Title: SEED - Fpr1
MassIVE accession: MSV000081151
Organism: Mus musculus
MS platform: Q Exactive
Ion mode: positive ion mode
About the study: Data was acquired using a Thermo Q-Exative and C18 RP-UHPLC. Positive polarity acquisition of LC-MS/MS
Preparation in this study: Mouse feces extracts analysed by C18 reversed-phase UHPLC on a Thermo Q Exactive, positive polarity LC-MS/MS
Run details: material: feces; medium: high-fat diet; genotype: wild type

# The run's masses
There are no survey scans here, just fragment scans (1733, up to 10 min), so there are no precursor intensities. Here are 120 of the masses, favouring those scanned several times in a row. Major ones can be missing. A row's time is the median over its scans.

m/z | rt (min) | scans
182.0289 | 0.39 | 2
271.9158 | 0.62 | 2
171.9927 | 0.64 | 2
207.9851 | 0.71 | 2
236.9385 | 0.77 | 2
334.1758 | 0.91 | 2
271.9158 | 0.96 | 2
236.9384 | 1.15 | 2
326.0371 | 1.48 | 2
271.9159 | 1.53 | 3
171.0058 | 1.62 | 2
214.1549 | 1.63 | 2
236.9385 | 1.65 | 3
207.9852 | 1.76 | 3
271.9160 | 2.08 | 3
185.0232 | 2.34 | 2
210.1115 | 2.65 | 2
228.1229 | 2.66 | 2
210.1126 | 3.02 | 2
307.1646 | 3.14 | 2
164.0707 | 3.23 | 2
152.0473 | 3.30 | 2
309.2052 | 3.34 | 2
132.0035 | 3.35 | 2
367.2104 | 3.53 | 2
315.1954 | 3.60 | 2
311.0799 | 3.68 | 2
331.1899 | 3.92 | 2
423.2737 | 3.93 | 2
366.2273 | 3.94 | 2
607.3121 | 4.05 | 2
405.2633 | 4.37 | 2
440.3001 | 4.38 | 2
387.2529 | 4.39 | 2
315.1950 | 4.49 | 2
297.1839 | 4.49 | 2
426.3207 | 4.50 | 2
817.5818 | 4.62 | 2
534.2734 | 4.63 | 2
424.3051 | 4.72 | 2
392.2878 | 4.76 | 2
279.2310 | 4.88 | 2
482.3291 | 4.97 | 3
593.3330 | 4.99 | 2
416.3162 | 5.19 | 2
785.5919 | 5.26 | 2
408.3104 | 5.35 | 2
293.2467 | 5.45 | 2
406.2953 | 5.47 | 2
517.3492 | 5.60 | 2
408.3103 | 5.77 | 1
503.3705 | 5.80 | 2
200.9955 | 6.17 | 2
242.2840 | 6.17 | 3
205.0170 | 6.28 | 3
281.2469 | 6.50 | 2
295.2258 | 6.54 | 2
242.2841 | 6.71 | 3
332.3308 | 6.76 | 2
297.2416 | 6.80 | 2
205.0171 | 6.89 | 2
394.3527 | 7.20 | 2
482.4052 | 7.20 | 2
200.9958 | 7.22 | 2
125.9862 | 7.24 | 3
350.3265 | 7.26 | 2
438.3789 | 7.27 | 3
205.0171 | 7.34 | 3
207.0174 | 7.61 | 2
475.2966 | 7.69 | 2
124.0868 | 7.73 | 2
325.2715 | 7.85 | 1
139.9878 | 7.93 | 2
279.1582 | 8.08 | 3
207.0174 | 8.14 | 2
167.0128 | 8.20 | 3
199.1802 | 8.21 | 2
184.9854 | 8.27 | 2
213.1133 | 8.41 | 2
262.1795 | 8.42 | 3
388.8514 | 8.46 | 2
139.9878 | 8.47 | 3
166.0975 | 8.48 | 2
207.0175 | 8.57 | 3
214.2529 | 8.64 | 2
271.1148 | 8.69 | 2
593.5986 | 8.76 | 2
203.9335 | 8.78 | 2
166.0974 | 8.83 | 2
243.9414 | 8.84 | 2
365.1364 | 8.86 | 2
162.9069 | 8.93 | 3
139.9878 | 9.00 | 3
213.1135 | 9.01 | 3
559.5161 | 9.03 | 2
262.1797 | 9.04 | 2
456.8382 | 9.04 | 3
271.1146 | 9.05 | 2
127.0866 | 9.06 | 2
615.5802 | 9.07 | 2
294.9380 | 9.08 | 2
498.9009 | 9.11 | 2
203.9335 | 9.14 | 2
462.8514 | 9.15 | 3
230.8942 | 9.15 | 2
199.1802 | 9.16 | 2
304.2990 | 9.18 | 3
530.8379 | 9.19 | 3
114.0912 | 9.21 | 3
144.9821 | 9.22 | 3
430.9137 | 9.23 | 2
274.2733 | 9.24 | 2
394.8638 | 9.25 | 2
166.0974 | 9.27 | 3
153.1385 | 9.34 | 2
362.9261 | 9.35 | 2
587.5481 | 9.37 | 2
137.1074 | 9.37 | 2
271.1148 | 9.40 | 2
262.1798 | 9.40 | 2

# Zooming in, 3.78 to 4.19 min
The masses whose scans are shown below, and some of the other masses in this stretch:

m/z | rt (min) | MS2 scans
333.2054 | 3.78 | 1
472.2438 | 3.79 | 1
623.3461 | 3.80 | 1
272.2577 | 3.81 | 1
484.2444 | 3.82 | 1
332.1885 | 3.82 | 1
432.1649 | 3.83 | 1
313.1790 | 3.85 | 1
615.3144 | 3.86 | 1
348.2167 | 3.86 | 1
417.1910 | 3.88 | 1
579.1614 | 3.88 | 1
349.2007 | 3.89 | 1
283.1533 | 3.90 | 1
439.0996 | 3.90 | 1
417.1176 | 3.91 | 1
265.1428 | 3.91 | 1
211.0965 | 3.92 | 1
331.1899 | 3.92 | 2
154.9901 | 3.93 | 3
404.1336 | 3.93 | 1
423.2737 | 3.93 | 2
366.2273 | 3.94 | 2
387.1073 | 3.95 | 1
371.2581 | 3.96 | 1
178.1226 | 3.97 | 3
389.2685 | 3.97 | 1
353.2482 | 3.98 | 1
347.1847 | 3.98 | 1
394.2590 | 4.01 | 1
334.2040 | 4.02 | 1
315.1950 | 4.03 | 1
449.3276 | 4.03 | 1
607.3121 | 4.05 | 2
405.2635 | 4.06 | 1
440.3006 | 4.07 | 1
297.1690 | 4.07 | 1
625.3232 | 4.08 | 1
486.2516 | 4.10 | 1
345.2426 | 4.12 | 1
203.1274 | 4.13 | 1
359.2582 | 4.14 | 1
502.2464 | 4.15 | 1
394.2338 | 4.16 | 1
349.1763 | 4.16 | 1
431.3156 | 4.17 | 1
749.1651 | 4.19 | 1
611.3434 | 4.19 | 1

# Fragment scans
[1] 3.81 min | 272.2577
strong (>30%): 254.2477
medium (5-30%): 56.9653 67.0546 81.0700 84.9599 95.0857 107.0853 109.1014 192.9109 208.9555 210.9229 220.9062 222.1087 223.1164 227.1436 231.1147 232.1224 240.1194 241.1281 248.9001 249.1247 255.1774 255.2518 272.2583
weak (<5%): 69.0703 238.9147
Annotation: The ion is C16H34NO2+. Much of the strong signal is not assigned to this ion.

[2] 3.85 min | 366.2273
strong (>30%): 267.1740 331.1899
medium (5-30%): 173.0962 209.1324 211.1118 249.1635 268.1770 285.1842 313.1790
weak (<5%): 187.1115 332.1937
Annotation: Ion C20H32NO5+, likely [M+NH4]+ of C20H28O5; structure open. Confidence 0.95.
Peak assignments: 331.1899: C20H27O4+ (H2O + NH3 lost); 313.1790: C20H25O3+ (2 H2O + NH3 lost); 285.1842: C19H25O2+; 267.1740: C19H23O+; 249.1635: C19H21+; 187.1115: C13H15O+ (C7H17NO4 lost); 173.0962: C12H13O+ (C8H19NO4 lost)

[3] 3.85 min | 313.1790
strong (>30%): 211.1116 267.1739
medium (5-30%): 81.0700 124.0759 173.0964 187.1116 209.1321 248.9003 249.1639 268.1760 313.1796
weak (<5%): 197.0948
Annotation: The ion is C20H25O3+. Confidence 1.00.
Peak assignments: 313.1796: C20H25O3+ (precursor); 267.1739: C19H23O+ (CH2O2 lost); 249.1639: C19H21+ (CH2O2 + H2O lost); 211.1116: C15H15O+ (C5H10O2 lost); 209.1321: C16H17+ (C4H8O3 lost); 187.1116: C13H15O+ (C7H10O2 lost); 173.0964: C12H13O+ (C8H12O2 lost); 81.0700: C6H9+

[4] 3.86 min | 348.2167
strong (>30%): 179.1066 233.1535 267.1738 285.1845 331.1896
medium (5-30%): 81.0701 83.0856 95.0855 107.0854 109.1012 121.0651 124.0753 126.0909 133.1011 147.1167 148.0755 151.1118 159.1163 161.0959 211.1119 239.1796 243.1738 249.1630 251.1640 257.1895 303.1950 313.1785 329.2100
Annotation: The ion is C20H30NO4+. Confidence 1.00.
Peak assignments: 331.1896: C20H27O4+ (NH3 lost); 313.1785: C20H25O3+ (H2O + NH3 lost); 303.1950: C19H27O3+ (CH3NO lost); 285.1845: C19H25O2+ (CH5NO2 lost); 267.1738: C19H23O+; 257.1895: C18H25O+ (C2H5NO3 lost); 251.1640: C15H23O3+ (C5H7NO lost); 249.1630: C19H21+; 243.1738: C17H23O+ (C3H7NO3 lost); 239.1796: C18H23+ (C2H7NO4 lost); 233.1535: C15H21O2+ (C5H9NO2 lost); 179.1066: C11H15O2+ (C9H15NO2 lost); 161.0959: C11H13O+ (C9H17NO3 lost); 159.1163: C12H15+ (C8H15NO4 lost); 151.1118: C10H15O+ (C10H15NO3 lost); 147.1167: C11H15+; 133.1011: C10H13+; 121.0651: C8H9O+; 109.1012: C8H13+; 107.0854: C8H11+; 95.0855: C7H11+; 83.0856: C6H11+; 81.0701: C6H9+

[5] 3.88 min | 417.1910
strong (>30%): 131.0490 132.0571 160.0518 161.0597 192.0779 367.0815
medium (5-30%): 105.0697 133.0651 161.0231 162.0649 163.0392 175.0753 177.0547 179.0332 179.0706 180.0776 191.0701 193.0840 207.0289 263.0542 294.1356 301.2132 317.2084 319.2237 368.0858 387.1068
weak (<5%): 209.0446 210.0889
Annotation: Best ion formula, uncertain: C18H34NaO7S+. Another ion of the same compound would help confirm this. Confidence 0.71.
Peak assignments: 319.2237: C18H32NaO3+ (H2O4S lost); 192.0779: C11H12O3+•; 191.0701: C11H11O3+; 180.0776: C10H12O3+•; 179.0706: C10H11O3+; 179.0332: C9H7O4+; 177.0547: C10H9O3+; 175.0753: C11H11O2+; 163.0392: C9H7O3+; 161.0597: C10H9O2+; 161.0231: C9H5O3+; 160.0518: C10H8O2+•; 133.0651: C9H9O+; 132.0571: C9H8O+•; 131.0490: C9H7O+; 105.0697: C8H9+

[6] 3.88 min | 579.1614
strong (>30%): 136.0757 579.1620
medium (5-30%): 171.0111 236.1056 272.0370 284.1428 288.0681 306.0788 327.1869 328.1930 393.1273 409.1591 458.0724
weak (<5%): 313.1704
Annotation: The ion is C30H31N2O6S2+. Confidence 0.93. Class: Benzene and substituted derivatives.
Peak assignments: 579.1620: C30H31N2O6S2+ (precursor); 458.0724: C22H20NO6S2+ (C8H11N lost); 409.1591: C23H25N2O3S+ (C7H6O3S lost); 393.1273: C22H21N2O3S+ (C8H10O3S lost); 328.1930: C23H24N2+•; 327.1869: C23H23N2+; 313.1704: C22H21N2+; 306.0788: C15H16NO4S+; 284.1428: C21H18N+; 272.0370: C14H10NO3S+; 171.0111: C7H7O3S+; 136.0757: C8H10NO+

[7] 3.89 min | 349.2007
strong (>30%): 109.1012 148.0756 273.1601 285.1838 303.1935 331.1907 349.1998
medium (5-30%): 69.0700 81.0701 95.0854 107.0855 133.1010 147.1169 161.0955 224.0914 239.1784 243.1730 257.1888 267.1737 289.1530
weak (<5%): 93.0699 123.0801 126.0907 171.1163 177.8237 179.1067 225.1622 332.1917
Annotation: Ion C20H29O5+, likely [M+H]+ of C20H28O5; structure open.

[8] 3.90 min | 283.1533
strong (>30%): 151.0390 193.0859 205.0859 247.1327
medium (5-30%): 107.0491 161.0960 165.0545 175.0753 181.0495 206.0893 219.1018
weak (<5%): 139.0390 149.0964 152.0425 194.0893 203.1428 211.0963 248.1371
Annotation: Ion C15H23O5+, likely [M+H]+ of C15H22O5; structure open. Confidence 0.88.
Peak assignments: 247.1327: C15H19O3+ (2 H2O lost); 219.1018: C13H15O3+; 211.0963: C11H15O4+ (C4H8O lost); 205.0859: C12H13O3+; 203.1428: C14H19O+ (CH4O4 lost); 193.0859: C11H13O3+ (C4H10O2 lost); 181.0495: C9H9O4+ (C6H14O lost); 165.0545: C9H9O3+ (C6H14O2 lost); 161.0960: C11H13O+ (C4H10O4 lost); 151.0390: C8H7O3+ (C7H16O2 lost); 149.0964: C10H13O+ (C5H10O4 lost); 139.0390: C7H7O3+ (C8H16O2 lost); 107.0491: C7H7O+ (C8H16O4 lost)

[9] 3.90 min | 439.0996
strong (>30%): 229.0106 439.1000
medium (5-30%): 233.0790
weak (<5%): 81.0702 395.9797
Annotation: Ion C21H20NaO9+, likely [M+Na]+ of C21H20O9; structure open. Confidence 0.83.
Peak assignments: 439.1000: C21H20NaO9+ (precursor); 233.0790: C11H14NaO4+; 229.0106: C10H6NaO5+; 81.0702: C6H9+
Structure candidates for C21H20O9 [M+Na]+, most likely first: Cleomiscosin C, COc1cc(C2Oc3c(OC)cc4ccc(=O)oc4c3OC2CO)cc(OC)c1O (33%); COc1cc2ccc(=O)oc2c2c1OC(CO)C(c1ccc(O)c(OC)c1OC)O2 (14%); Aleuritin, COc1cc(C2Oc3c(OC)cc4oc(=O)ccc4c3OC2CO)cc(OC)c1O (10%); COc1cc(C2Oc3c(CO)cc4ccc(=O)oc4c3OC2CO)cc(CO)c1O (8%); none of these (35%)

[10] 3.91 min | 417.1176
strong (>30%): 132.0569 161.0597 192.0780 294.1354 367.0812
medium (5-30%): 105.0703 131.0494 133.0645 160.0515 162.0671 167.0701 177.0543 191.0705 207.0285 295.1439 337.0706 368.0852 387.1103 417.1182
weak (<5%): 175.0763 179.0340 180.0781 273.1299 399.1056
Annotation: Comes out with scan 9, and together they fit one molecule, C21H20O9, as [M+Na]+ there and [M+H]+ here. Tentatively Clemiscosin D, COc1cc(C2Oc3c(c(OC)cc4ccc(=O)oc34)OC2CO)cc(OC)c1O or a related isomer (C21H20O9, [M+H]+). Confidence 0.52.
Peak assignments: 417.1182: C21H21O9+ (precursor); 367.0812: C20H15O7+; 337.0706: C19H13O6+; 207.0285: C10H7O5+; 192.0780: C11H12O3+•; 191.0705: C11H11O3+; 179.0340: C9H7O4+; 177.0543: C10H9O3+; 175.0763: C11H11O2+; 167.0701: C9H11O3+; 162.0671: C10H10O2+•; 161.0597: C10H9O2+; 160.0515: C10H8O2+•; 133.0645: C9H9O+; 132.0569: C9H8O+•; 131.0494: C9H7O+; 105.0703: C8H9+

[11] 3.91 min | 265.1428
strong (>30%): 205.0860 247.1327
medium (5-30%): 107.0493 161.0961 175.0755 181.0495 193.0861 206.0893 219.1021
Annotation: Comes out with scan 8, and the two masses fit one molecule, C15H22O5, as [M+H]+ there and [M+H-H2O]+ here. The ion is then C15H21O4+.
Peak assignments: 247.1327: C15H19O3+ (H2O lost); 219.1021: C13H15O3+ (C2H6O lost); 205.0860: C12H13O3+ (C3H8O lost); 193.0861: C11H13O3+ (C4H8O lost); 181.0495: C9H9O4+ (C6H12 lost); 175.0755: C11H11O2+ (C4H10O2 lost); 161.0961: C11H13O+ (C4H8O3 lost); 107.0493: C7H7O+ (C8H14O3 lost)

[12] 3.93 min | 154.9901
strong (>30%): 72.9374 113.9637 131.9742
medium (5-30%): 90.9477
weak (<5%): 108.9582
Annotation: Likely inorganic or metal-containing ion. Confidence 0.80.

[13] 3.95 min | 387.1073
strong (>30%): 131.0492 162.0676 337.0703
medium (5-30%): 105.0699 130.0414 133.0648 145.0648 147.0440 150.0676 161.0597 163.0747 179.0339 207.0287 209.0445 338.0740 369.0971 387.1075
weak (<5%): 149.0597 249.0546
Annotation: Level 2: Cleomiscosin A | C20H18O8 | [M+H]+ | COc1cc(C2Oc3c(OC)cc4ccc(=O)oc4c3OC2CO)ccc1O.
Peak assignments: 387.1075: C20H19O8+ (precursor); 369.0971: C20H17O7+ (H2O lost); 337.0703: C19H13O6+; 249.0546: C16H9O3+ (C4H10O5 lost); 209.0445: C10H9O5+ (C10H10O3 lost); 207.0287: C10H7O5+ (C10H12O3 lost); 179.0339: C9H7O4+; 163.0747: C10H11O2+; 162.0676: C10H10O2+•; 161.0597: C10H9O2+; 149.0597: C9H9O2+; 147.0440: C9H7O2+; 145.0648: C10H9O+; 133.0648: C9H9O+; 131.0492: C9H7O+; 130.0414: C9H6O+•; 105.0699: C8H9+

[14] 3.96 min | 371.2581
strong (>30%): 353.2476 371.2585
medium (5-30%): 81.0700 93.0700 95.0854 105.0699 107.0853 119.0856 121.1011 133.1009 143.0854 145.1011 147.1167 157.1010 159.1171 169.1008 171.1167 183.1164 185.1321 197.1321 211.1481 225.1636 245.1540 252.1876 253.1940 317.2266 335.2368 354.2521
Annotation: The ion is C24H35O3+. Confidence 1.00.
Peak assignments: 371.2585: C24H35O3+ (precursor); 353.2476: C24H33O2+ (H2O lost); 335.2368: C24H31O+ (2 H2O lost); 317.2266: C24H29+ (3 H2O lost); 253.1940: C19H25+ (C5H10O3 lost); 252.1876: C19H24+•; 245.1540: C16H21O2+ (C8H14O lost); 225.1636: C17H21+ (C7H14O3 lost); 211.1481: C16H19+ (C8H16O3 lost); 197.1321: C15H17+ (C9H18O3 lost); 185.1321: C14H17+ (C10H18O3 lost); 183.1164: C14H15+ (C10H20O3 lost); 171.1167: C13H15+; 169.1008: C13H13+; 159.1171: C12H15+; 157.1010: C12H13+; 147.1167: C11H15+; 145.1011: C11H13+; 143.0854: C11H11+; 133.1009: C10H13+; 121.1011: C9H13+; 119.0856: C9H11+; 107.0853: C8H11+; 105.0699: C8H9+; 95.0854: C7H11+; 93.0700: C7H9+; 81.0700: C6H9+

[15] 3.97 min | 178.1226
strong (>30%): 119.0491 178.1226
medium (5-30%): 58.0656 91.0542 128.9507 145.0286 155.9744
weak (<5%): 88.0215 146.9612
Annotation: The ion is C11H16NO+. Confidence 1.00.
Peak assignments: 178.1226: C11H16NO+ (precursor); 119.0491: C8H7O+ (C3H9N lost); 91.0542: C7H7+ (C4H9NO lost); 58.0656: C3H8N+ (C8H8O lost)
Structure candidates for C11H16NO [M]+, most likely first: (2-formylphenyl)methyl-trimethylazanium, C[N+](C)(C)Cc1ccccc1C=O (28%); trimethyl(phenacyl)azanium, C[N+](C)(C)CC(=O)c1ccccc1 (17%); (3-formylphenyl)methyl-trimethylazanium, C[N+](C)(C)Cc1cccc(C=O)c1 (11%); (4-formylphenyl)methyl-trimethylazanium, C[N+](C)(C)Cc1ccc(C=O)cc1 (7%); none of these (37%)

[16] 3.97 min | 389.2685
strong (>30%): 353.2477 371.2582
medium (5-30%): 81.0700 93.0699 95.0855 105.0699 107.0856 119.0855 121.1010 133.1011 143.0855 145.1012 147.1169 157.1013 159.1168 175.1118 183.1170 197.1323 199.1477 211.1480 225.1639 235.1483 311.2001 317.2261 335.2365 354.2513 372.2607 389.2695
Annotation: The ion is C24H37O4+. Confidence 1.00.
Peak assignments: 389.2695: C24H37O4+ (precursor); 371.2582: C24H35O3+ (H2O lost); 353.2477: C24H33O2+ (2 H2O lost); 335.2365: C24H31O+ (3 H2O lost); 317.2261: C24H29+; 311.2001: C21H27O2+; 225.1639: C17H21+ (C7H16O4 lost); 211.1480: C16H19+ (C8H18O4 lost); 199.1477: C15H19+ (C9H18O4 lost); 197.1323: C15H17+ (C9H20O4 lost); 183.1170: C14H15+; 175.1118: C12H15O+; 159.1168: C12H15+; 157.1013: C12H13+; 147.1169: C11H15+; 145.1012: C11H13+; 143.0855: C11H11+; 133.1011: C10H13+; 121.1010: C9H13+; 119.0855: C9H11+; 107.0856: C8H11+; 105.0699: C8H9+; 95.0855: C7H11+; 93.0699: C7H9+; 81.0700: C6H9+

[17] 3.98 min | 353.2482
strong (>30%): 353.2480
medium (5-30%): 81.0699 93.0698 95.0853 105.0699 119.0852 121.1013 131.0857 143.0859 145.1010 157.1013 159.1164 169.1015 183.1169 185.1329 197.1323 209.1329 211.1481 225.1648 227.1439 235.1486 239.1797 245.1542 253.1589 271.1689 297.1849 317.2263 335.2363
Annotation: The ion is C24H33O2+. Possibly formed in the source. Confidence 1.00.
Peak assignments: 353.2480: C24H33O2+ (precursor); 335.2363: C24H31O+ (H2O lost); 317.2263: C24H29+ (2 H2O lost); 297.1849: C20H25O2+ (C4H8 lost); 271.1689: C18H23O2+ (C6H10 lost); 253.1589: C18H21O+ (C6H12O lost); 245.1542: C16H21O2+ (C8H12 lost); 239.1797: C18H23+ (C6H10O2 lost); 235.1486: C18H19+ (C6H14O2 lost); 227.1439: C16H19O+ (C8H14O lost); 211.1481: C16H19+ (C8H14O2 lost); 209.1329: C16H17+ (C8H16O2 lost); 197.1323: C15H17+ (C9H16O2 lost); 185.1329: C14H17+ (C10H16O2 lost); 183.1169: C14H15+ (C10H18O2 lost); 169.1015: C13H13+ (C11H20O2 lost); 159.1164: C12H15+ (C12H18O2 lost); 157.1013: C12H13+ (C12H20O2 lost); 145.1010: C11H13+; 143.0859: C11H11+; 131.0857: C10H11+; 121.1013: C9H13+; 119.0852: C9H11+; 105.0699: C8H9+; 95.0853: C7H11+; 93.0698: C7H9+; 81.0699: C6H9+

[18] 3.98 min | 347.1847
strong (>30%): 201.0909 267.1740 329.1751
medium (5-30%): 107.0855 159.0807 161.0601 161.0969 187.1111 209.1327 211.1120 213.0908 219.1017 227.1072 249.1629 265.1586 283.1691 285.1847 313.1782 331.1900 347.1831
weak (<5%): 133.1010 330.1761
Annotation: The ion is C20H27O5+. Confidence 1.00.
Peak assignments: 347.1831: C20H27O5+ (precursor); 329.1751: C20H25O4+ (H2O lost); 285.1847: C19H25O2+ (CH2O3 lost); 283.1691: C19H23O2+ (CH2O2 + H2O lost); 267.1740: C19H23O+ (CH4O4 lost); 265.1586: C19H21O+; 249.1629: C19H21+; 227.1072: C15H15O2+ (C5H12O3 lost); 219.1017: C13H15O3+ (C7H12O2 lost); 213.0908: C14H13O2+ (C6H14O3 lost); 211.1120: C15H15O+ (C5H12O4 lost); 209.1327: C16H17+ (C4H10O5 lost); 201.0909: C13H13O2+ (C7H14O3 lost); 187.1111: C13H15O+ (C7H12O4 lost); 161.0969: C11H13O+ (C9H14O4 lost); 161.0601: C10H9O2+ (C10H18O3 lost); 159.0807: C11H11O+ (C9H16O4 lost); 133.1010: C10H13+; 107.0855: C8H11+

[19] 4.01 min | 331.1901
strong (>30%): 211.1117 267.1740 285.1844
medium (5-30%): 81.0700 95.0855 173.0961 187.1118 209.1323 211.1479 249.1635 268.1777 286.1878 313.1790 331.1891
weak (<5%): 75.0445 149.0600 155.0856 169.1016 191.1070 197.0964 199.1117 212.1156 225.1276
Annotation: Appears at about the same time as scan 2, and the two masses fit one molecule, C20H28O5, as [M+NH4]+ there and [M+H-H2O]+ here. The ion is then C20H27O4+.
Peak assignments: 331.1891: C20H27O4+ (precursor); 313.1790: C20H25O3+ (H2O lost); 285.1844: C19H25O2+ (CH2O2 lost); 267.1740: C19H23O+ (CH2O2 + H2O lost); 249.1635: C19H21+; 225.1276: C16H17O+ (C4H10O3 lost); 211.1479: C16H19+ (C4H8O4 lost); 211.1117: C15H15O+ (C5H12O3 lost); 209.1323: C16H17+ (C4H10O4 lost); 199.1117: C14H15O+ (C6H12O3 lost); 197.0964: C14H13O+ (C6H14O3 lost); 191.1070: C12H15O2+ (C8H12O2 lost); 187.1118: C13H15O+ (C7H12O3 lost); 173.0961: C12H13O+ (C8H14O3 lost); 169.1016: C13H13+ (C7H14O4 lost); 155.0856: C12H11+ (C8H16O4 lost); 149.0600: C9H9O2+ (C11H18O2 lost); 95.0855: C7H11+; 81.0700: C6H9+; 75.0445: C3H7O2+

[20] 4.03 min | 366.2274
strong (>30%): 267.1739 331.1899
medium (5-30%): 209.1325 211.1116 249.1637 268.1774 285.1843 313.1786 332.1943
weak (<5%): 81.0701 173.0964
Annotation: Ion C20H32NO5+, likely [M+NH4]+ of C20H28O5; structure open. Confidence 0.94.
Peak assignments: 331.1899: C20H27O4+ (H2O + NH3 lost); 313.1786: C20H25O3+ (2 H2O + NH3 lost); 285.1843: C19H25O2+; 267.1739: C19H23O+; 249.1637: C19H21+; 173.0964: C12H13O+ (C8H19NO4 lost); 81.0701: C6H9+

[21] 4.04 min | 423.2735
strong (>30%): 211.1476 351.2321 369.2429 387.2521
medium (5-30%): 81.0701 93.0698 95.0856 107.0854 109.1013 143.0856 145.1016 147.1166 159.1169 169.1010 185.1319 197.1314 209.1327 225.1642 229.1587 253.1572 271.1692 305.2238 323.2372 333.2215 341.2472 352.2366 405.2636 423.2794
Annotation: Level 3: related to the [M+H]+ ion of 3-alpha-7-beta-12-keto, CC(CCC(=O)O)C1CCC2C3C(O)CC4CC(O)CCC4(C)C3CC(=O)C12C, with +O (+15.9949 Da). Formula C24H38O6, [M+H]+. The formula is firmer than the structure.
Peak assignments: 405.2636: C24H37O5+ (H2O lost); 387.2521: C24H35O4+ (2 H2O lost); 369.2429: C24H33O3+ (3 H2O lost); 351.2321: C24H31O2+; 341.2472: C23H33O2+; 333.2215: C24H29O+; 323.2372: C23H31O+; 229.1587: C16H21O+ (C8H18O5 lost); 225.1642: C17H21+; 211.1476: C16H19+; 209.1327: C16H17+; 185.1319: C14H17+; 169.1010: C13H13+; 159.1169: C12H15+; 147.1166: C11H15+; 145.1016: C11H13+; 143.0856: C11H11+; 109.1013: C8H13+; 107.0854: C8H11+; 95.0856: C7H11+; 93.0698: C7H9+; 81.0701: C6H9+

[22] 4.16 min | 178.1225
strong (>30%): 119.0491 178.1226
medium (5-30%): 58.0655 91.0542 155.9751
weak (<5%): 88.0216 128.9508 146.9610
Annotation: The ion is C11H16NO+. Confidence 1.00.
Peak assignments: 178.1226: C11H16NO+ (precursor); 119.0491: C8H7O+ (C3H9N lost); 91.0542: C7H7+ (C4H9NO lost); 58.0655: C3H8N+ (C8H8O lost)
Structure candidates for C11H16NO [M]+, most likely first: (3-formylphenyl)methyl-trimethylazanium, C[N+](C)(C)Cc1cccc(C=O)c1 (34%); (2-formylphenyl)methyl-trimethylazanium, C[N+](C)(C)Cc1ccccc1C=O (27%); trimethyl(phenacyl)azanium, C[N+](C)(C)CC(=O)c1ccccc1 (16%); (4-formylphenyl)methyl-trimethylazanium, C[N+](C)(C)Cc1ccc(C=O)cc1 (4%); none of these (19%)

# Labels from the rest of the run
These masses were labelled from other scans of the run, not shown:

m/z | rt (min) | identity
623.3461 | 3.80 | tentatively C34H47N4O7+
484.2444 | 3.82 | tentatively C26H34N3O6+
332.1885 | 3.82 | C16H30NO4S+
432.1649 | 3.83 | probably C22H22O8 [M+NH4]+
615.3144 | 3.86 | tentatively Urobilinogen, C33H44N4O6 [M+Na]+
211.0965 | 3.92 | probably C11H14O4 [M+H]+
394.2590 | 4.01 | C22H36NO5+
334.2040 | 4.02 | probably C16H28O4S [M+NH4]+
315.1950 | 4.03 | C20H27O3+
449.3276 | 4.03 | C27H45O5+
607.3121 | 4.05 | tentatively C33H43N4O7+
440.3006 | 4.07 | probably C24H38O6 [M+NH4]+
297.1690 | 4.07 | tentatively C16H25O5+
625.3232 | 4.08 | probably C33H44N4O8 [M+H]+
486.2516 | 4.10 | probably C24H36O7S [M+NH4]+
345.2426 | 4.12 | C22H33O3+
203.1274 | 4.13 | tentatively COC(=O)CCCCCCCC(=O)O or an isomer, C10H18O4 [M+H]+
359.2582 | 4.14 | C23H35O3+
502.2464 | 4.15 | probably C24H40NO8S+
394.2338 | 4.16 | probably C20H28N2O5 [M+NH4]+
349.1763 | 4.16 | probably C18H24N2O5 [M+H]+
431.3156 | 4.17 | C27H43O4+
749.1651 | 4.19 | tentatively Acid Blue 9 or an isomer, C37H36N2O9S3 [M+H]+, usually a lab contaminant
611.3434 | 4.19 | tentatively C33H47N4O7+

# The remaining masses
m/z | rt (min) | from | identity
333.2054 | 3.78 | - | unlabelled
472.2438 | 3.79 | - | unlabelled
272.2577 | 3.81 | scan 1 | probably C16H34NO2+ (the spectrum may be mixed)
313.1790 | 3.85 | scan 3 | C20H25O3+
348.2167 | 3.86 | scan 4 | C20H30NO4+
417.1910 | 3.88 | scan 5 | tentatively C18H34NaO7S+
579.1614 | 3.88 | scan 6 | C30H31N2O6S2+
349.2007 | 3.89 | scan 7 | probably C20H28O5 [M+H]+
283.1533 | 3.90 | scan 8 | probably C15H22O5 [M+H]+
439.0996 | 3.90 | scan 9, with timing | probably [M+Na]+ of the molecule that gives 417.1176 (tentatively Clemiscosin D or an isomer)
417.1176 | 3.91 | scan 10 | tentatively Clemiscosin D or an isomer, C21H20O9 [M+H]+
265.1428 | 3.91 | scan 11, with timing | probably [M+H-H2O]+ of the molecule that gives 283.1533 (C15H22O5)
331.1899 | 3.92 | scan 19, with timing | probably [M+H-H2O]+ of the molecule that gives 349.2007 (C20H28O5)
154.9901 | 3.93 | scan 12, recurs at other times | probably an inorganic or metal-containing ion (perhaps background, or a peak's tail)
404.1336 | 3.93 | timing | probably [M+NH4]+ of the molecule that gives 387.1073 (putatively Cleomiscosin A)
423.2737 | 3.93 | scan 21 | probably C24H38O6 [M+H]+
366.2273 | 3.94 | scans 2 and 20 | probably C20H28O5 [M+NH4]+
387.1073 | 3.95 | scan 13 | putatively Cleomiscosin A, C20H18O8 [M+H]+
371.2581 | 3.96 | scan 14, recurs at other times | C24H35O3+ (perhaps background, or a peak's tail)
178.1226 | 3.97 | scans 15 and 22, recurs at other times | C11H16NO+ (perhaps background, or a peak's tail)
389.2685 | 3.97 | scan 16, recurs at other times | C24H37O4+ (perhaps background, or a peak's tail)
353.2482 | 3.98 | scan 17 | C24H33O2+
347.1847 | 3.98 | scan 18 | C20H27O5+
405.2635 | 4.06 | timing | probably [M+H-H2O]+ of the molecule that gives 440.3006 (C24H38O6)

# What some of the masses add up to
- At 3.89 min, 2 masses probably come from one molecule, C20H28O5: 349.2007 [M+H]+ and 331.1899 [M+H-H2O]+.
- At 3.90 min, 2 masses probably come from one molecule, C15H22O5: 283.1533 [M+H]+ and 265.1428 [M+H-H2O]+.
- At 3.91 min, 2 masses probably come from one molecule, tentatively Clemiscosin D or an isomer (C21H20O9): 417.1176 [M+H]+ and 439.0996 [M+Na]+.
- At 3.95 min, 2 masses probably come from one molecule, putatively Cleomiscosin A (C20H18O8): 387.1073 [M+H]+ and 404.1336 [M+NH4]+.
- At 4.07 min, 2 masses probably come from one molecule, C24H38O6: 440.3006 [M+NH4]+ and 405.2635 [M+H-H2O]+.